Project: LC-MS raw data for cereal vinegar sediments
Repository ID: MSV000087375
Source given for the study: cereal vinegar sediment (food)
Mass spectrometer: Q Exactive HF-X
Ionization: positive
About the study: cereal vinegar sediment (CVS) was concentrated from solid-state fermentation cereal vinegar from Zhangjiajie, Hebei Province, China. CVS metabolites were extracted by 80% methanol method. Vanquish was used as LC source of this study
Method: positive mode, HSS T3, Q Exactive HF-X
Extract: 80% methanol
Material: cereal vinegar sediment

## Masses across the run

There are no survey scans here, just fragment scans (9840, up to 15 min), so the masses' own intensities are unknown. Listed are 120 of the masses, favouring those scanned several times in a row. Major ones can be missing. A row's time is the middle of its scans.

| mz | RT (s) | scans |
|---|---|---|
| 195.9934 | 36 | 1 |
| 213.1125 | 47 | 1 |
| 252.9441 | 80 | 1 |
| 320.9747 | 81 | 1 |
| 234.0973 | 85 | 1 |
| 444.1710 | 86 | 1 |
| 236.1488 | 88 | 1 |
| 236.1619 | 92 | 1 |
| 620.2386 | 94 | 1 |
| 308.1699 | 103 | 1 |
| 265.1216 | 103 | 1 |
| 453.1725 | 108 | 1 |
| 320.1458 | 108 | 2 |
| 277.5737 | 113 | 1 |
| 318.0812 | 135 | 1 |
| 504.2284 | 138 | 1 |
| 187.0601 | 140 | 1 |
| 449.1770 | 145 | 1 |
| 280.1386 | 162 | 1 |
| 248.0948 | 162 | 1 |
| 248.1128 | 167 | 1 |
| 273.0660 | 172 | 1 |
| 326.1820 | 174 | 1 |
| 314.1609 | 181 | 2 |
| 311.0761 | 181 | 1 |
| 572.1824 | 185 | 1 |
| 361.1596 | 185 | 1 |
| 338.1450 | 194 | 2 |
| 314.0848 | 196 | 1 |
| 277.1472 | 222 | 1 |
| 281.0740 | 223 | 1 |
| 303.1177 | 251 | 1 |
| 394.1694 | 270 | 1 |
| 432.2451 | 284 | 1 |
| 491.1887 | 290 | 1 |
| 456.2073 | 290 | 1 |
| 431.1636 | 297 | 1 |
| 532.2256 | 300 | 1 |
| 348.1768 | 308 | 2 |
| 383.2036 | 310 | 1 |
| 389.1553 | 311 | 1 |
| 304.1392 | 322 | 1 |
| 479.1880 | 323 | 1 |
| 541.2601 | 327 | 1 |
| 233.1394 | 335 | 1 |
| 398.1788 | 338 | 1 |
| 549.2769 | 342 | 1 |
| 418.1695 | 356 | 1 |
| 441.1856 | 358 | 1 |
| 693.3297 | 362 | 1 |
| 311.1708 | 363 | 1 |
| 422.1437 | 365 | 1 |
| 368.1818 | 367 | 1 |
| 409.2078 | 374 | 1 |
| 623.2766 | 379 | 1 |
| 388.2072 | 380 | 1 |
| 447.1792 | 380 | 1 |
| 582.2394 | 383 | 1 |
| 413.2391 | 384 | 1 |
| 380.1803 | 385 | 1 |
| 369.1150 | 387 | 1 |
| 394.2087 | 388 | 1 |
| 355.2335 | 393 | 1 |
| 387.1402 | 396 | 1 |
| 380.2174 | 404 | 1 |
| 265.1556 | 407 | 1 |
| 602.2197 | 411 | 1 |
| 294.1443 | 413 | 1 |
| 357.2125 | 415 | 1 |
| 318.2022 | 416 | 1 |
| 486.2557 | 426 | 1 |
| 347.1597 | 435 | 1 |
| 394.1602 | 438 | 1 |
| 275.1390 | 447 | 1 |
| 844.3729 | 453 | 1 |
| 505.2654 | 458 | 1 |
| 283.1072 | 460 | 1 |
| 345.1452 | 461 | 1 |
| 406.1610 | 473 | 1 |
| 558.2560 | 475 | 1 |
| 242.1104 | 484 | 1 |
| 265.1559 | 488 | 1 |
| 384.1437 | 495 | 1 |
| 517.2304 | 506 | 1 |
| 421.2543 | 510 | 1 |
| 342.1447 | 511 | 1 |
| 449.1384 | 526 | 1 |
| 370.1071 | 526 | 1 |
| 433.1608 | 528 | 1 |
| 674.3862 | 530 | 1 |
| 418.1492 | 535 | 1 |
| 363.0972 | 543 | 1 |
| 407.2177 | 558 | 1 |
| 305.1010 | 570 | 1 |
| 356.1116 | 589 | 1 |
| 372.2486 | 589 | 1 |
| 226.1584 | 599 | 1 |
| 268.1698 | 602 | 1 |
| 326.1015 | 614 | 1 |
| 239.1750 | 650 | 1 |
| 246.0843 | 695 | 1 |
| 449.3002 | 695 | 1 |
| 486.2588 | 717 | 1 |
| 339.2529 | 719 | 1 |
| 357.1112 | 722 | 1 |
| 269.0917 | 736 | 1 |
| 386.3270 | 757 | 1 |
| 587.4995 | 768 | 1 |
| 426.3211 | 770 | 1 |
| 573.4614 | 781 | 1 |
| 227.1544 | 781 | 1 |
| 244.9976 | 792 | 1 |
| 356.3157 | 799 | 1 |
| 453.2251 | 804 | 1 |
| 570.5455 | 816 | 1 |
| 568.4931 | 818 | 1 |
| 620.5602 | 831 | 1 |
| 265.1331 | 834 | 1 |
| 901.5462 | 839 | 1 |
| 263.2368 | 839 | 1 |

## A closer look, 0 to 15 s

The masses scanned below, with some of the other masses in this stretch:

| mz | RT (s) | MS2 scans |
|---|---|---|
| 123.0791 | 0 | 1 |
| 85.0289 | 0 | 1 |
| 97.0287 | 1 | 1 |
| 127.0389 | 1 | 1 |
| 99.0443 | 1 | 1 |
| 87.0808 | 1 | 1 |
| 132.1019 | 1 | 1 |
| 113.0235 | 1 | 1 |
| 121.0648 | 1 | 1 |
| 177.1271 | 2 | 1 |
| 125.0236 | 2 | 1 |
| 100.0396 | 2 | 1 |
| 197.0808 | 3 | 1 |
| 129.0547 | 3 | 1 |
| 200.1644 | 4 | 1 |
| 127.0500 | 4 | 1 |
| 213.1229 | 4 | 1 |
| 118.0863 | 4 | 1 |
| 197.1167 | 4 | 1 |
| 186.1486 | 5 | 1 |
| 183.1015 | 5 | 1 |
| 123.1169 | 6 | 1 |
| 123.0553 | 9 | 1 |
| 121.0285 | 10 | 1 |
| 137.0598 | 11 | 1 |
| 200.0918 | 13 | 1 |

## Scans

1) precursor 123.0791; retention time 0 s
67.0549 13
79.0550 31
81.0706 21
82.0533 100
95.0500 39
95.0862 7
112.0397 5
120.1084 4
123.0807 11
The ion is C8H11O+.
Assigned peaks: 123.0807 C8H11O+ (precursor); 95.0862 C7H11+; 95.0500 C6H7O+; 81.0706 C6H9+; 79.0550 C6H7+; 67.0549 C5H7+

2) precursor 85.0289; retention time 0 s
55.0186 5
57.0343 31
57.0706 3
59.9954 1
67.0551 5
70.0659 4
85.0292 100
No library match. No confident formula. Mass differences fit CO to 57.0343, CH2O to 55.0186. Fragments with one fitting formula: 55.0186 C3H3O+.

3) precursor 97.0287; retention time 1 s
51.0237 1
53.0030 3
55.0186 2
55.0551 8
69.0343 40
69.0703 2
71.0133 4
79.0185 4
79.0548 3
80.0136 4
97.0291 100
Ion C5H5O2+, likely [M+H]+ of C5H4O2; structure open.
Possible structures for C5H4O2 [M+H]+ (probability): 4-Pyrone, O=c1ccocc1, p=0.07; 4-Cyclopentene-1,3-dione, O=C1C=CC(=O)C1, p=0.04; 2-Pyrone, O=c1cccco1, p=0.04; C#CC(=O)C=CO (in silico), p=0.03; none of these, p=0.82
Assigned peaks: 97.0291 C5H5O2+ (precursor); 79.0185 C5H3O+; 71.0133 C3H3O2+; 69.0343 C4H5O+; 55.0186 C3H3O+; 53.0030 C3HO+

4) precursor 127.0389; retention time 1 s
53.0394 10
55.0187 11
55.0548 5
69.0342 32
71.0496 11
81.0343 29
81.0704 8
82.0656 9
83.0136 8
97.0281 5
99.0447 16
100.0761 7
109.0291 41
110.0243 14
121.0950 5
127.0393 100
The ion is C6H7O3+.
Assigned peaks: 127.0393 C6H7O3+ (precursor); 109.0291 C6H5O2+; 99.0447 C5H7O2+; 97.0281 C5H5O2+; 83.0136 C4H3O2+; 81.0343 C5H5O+; 71.0496 C4H7O+; 69.0342 C4H5O+; 55.0548 C4H7+; 55.0187 C3H3O+; 53.0394 C4H5+

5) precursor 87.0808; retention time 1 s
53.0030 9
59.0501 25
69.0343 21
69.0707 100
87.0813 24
Ion C5H11O+, likely [M+H]+ of C5H10O; structure open.
Possible structures for C5H10O [M+H]+ (probability): Cyclopentanol, OC1CCCC1, p=0.13; 2-Methyltetrahydrofuran, CC1CCCO1, p=0.05; Isoprenol, C=C(C)CCO, p=0.04; Tetrahydropyran, C1CCOCC1, p=0.03; none of these, p=0.75
Assigned peaks: 87.0813 C5H11O+ (precursor); 69.0707 C5H9+; 59.0501 C3H7O+

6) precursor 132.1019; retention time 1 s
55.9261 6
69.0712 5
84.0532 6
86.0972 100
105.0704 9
Ion C6H14NO2+, likely [M+H]+ of C6H13NO2; structure open.
Possible structures for C6H13NO2 [M+H]+ (probability): Leucine, CC(C)CC(N)C(=O)O, p=0.26; Norleucine, CCCCC(N)C(=O)O, p=0.16; Isoleucine, CCC(C)C(N)C(=O)O, p=0.05; none of these, p=0.53
Assigned peaks: 86.0972 C5H12N+

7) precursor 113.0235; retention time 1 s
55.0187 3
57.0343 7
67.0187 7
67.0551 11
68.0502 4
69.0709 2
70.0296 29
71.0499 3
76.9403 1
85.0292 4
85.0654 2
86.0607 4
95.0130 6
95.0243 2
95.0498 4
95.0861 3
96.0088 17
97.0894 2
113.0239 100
Best ion formula, uncertain: C5H5O3+.

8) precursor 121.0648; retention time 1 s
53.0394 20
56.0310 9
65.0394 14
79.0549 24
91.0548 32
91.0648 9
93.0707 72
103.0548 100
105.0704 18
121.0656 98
The ion is C8H9O+.
Assigned peaks: 121.0656 C8H9O+ (precursor); 103.0548 C8H7+; 93.0707 C7H9+; 91.0548 C7H7+; 79.0549 C6H7+; 65.0394 C5H5+; 53.0394 C4H5+

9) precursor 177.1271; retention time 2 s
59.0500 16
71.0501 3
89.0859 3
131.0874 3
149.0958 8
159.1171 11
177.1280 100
Ion C12H17O+, likely [M+H]+ of C12H16O; structure open.
Assigned peaks: 177.1280 C12H17O+ (precursor); 159.1171 C12H15+; 149.0958 C10H13O+; 71.0501 C4H7O+; 59.0500 C3H7O+

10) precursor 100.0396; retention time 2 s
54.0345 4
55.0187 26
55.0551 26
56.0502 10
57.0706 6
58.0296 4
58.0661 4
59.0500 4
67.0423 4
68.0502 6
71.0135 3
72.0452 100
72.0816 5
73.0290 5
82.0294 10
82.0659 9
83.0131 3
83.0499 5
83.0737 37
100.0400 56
Tentatively Succinimide, O=C1CCC(=O)N1 (C4H5NO2, [M+H]+).
Possible structures for C4H5NO2 [M+H]+ (probability): Succinimide, O=C1CCC(=O)N1, p=0.55; 5-iminooxolan-2-one, N=C1CCC(=O)O1, p=0.12; none of these, p=0.33
Assigned peaks: 100.0400 C4H6NO2+ (precursor); 82.0294 C4H4NO+; 73.0290 C3H5O2+; 72.0452 C3H6NO+; 56.0502 C3H6N+; 55.0187 C3H3O+

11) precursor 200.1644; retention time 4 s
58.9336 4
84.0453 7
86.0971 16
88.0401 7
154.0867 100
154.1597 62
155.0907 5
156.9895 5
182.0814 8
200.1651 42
The ion is C11H22NO2+.

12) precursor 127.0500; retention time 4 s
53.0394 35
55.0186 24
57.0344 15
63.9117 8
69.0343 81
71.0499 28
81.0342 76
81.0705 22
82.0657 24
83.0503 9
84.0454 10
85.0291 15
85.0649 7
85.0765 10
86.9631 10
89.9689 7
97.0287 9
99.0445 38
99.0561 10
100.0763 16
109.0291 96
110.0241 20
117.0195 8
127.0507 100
Ion C5H7N2O2+, likely [M+H]+ of C5H6N2O2; structure open.

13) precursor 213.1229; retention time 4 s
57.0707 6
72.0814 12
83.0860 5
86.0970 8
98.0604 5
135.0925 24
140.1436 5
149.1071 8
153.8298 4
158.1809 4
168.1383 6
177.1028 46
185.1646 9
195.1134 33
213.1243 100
Ion C10H17N2O3+, likely [M+H]+ of C10H16N2O3; structure open.
Possible structures for C10H16N2O3 [M+H]+ (probability): Cc1cnc(C)c(CC(O)C(O)CO)n1 (in silico), p=0.08; 4-(5,6-dimethylpyrazin-2-yl)butane-1,2,3-triol, Cc1ncc(CC(O)C(O)CO)nc1C, p=0.07; Cc1cnc(CC(O)C(O)CO)c(C)n1 (in silico), p=0.04; none of these, p=0.81
Assigned peaks: 213.1243 C10H17N2O3+ (precursor); 195.1134 C10H15N2O2+; 177.1028 C10H13N2O+; 149.1071 C9H13N2+; 135.0925 C8H11N2+; 98.0604 C5H8NO+; 86.0970 C5H12N+; 83.0860 C6H11+; 72.0814 C4H10N+; 57.0707 C4H9+

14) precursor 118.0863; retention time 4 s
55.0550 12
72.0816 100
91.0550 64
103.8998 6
The ion is C5H12NO2+. Likely class: Carboxylic acids and derivatives.
Assigned peaks: 72.0816 C4H10N+; 55.0550 C4H7+

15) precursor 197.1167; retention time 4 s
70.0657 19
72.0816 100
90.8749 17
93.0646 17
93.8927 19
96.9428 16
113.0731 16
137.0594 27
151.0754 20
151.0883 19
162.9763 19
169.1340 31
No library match. No confident formula. Mass differences fit C2H6O to 151.0754. Fragments with one fitting formula: 72.0816 C4H10N+.

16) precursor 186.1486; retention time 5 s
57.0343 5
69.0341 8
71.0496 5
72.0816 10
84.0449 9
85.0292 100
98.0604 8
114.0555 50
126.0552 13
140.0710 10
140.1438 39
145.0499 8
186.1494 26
Ion C10H20NO2+, likely [M+H]+ of C10H19NO2; structure open.
Assigned peaks: 186.1494 C10H20NO2+ (precursor); 140.1438 C9H18N+; 114.0555 C5H8NO2+; 98.0604 C5H8NO+; 85.0292 C4H5O2+; 84.0449 C4H6NO+; 72.0816 C4H10N+; 71.0496 C4H7O+; 69.0341 C4H5O+; 57.0343 C3H5O+

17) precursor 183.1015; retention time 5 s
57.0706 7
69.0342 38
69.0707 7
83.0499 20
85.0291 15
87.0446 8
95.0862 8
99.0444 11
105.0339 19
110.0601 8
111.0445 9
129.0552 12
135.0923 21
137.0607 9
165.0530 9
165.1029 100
The ion is C10H15O3+.

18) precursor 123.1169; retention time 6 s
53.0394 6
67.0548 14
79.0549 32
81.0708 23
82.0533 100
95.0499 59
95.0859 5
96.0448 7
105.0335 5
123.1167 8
The ion is C9H15+. Some main peaks are unassigned, so the spectrum may be mixed.

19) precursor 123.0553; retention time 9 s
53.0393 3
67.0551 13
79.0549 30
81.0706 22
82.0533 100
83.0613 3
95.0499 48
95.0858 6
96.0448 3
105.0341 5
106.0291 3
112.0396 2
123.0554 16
The ion is C6H7N2O+.
Assigned peaks: 123.0554 C6H7N2O+ (precursor); 67.0551 C5H7+

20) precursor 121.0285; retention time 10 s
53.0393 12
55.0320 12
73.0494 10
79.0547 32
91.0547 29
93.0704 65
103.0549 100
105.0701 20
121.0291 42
The ion is C7H5O2+.

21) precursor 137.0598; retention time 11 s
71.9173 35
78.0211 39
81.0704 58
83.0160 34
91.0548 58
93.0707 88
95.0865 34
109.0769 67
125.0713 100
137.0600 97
Ion C8H9O2+, likely [M+H]+ of C8H8O2; structure open.

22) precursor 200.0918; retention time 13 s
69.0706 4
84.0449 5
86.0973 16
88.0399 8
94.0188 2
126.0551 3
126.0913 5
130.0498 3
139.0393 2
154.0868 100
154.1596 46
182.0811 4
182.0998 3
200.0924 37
The ion is C9H14NO4+. Likely class: Carboxylic acids and derivatives.
Assigned peaks: 200.0924 C9H14NO4+ (precursor); 182.0811 C9H12NO3+; 154.0868 C8H12NO2+; 126.0913 C7H12NO+; 88.0399 C3H6NO2+; 86.0973 C5H12N+; 84.0449 C4H6NO+; 69.0706 C5H9+

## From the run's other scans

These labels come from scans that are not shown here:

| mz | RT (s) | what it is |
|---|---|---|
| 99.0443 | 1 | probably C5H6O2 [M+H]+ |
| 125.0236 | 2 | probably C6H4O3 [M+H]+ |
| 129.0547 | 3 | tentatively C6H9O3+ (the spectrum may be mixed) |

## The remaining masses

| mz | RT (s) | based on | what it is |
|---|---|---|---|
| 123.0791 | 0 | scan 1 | C8H11O+ |
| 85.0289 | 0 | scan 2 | not assigned |
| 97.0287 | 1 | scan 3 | probably C5H4O2 [M+H]+ |
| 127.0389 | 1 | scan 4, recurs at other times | C6H7O3+ (perhaps background, or a peak's tail) |
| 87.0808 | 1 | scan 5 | probably C5H10O [M+H]+ |
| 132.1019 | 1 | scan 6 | probably C6H13NO2 [M+H]+ |
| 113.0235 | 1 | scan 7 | tentatively C5H5O3+ |
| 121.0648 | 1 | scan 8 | C8H9O+ |
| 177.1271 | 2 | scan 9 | probably C12H16O [M+H]+ |
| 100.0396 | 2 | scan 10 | tentatively Succinimide, C4H5NO2 [M+H]+ |
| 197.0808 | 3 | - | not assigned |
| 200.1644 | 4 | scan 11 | probably C11H22NO2+ |
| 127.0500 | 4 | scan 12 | probably C5H6N2O2 [M+H]+ |
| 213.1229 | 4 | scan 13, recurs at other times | probably C10H16N2O3 [M+H]+ (perhaps background, or a peak's tail) |
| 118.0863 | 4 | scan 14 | C5H12NO2+ |
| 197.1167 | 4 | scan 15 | not assigned |
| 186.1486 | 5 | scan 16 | probably C10H19NO2 [M+H]+ |
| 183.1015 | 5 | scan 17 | probably C10H15O3+ |
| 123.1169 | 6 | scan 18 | probably C9H15+ (the spectrum may be mixed) |
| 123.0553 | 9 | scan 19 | C6H7N2O+ |
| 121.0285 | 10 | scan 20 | probably C7H5O2+ |
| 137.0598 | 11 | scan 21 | probably C8H8O2 [M+H]+ |
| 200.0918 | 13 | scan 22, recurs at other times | C9H14NO4+ (perhaps background, or a peak's tail) |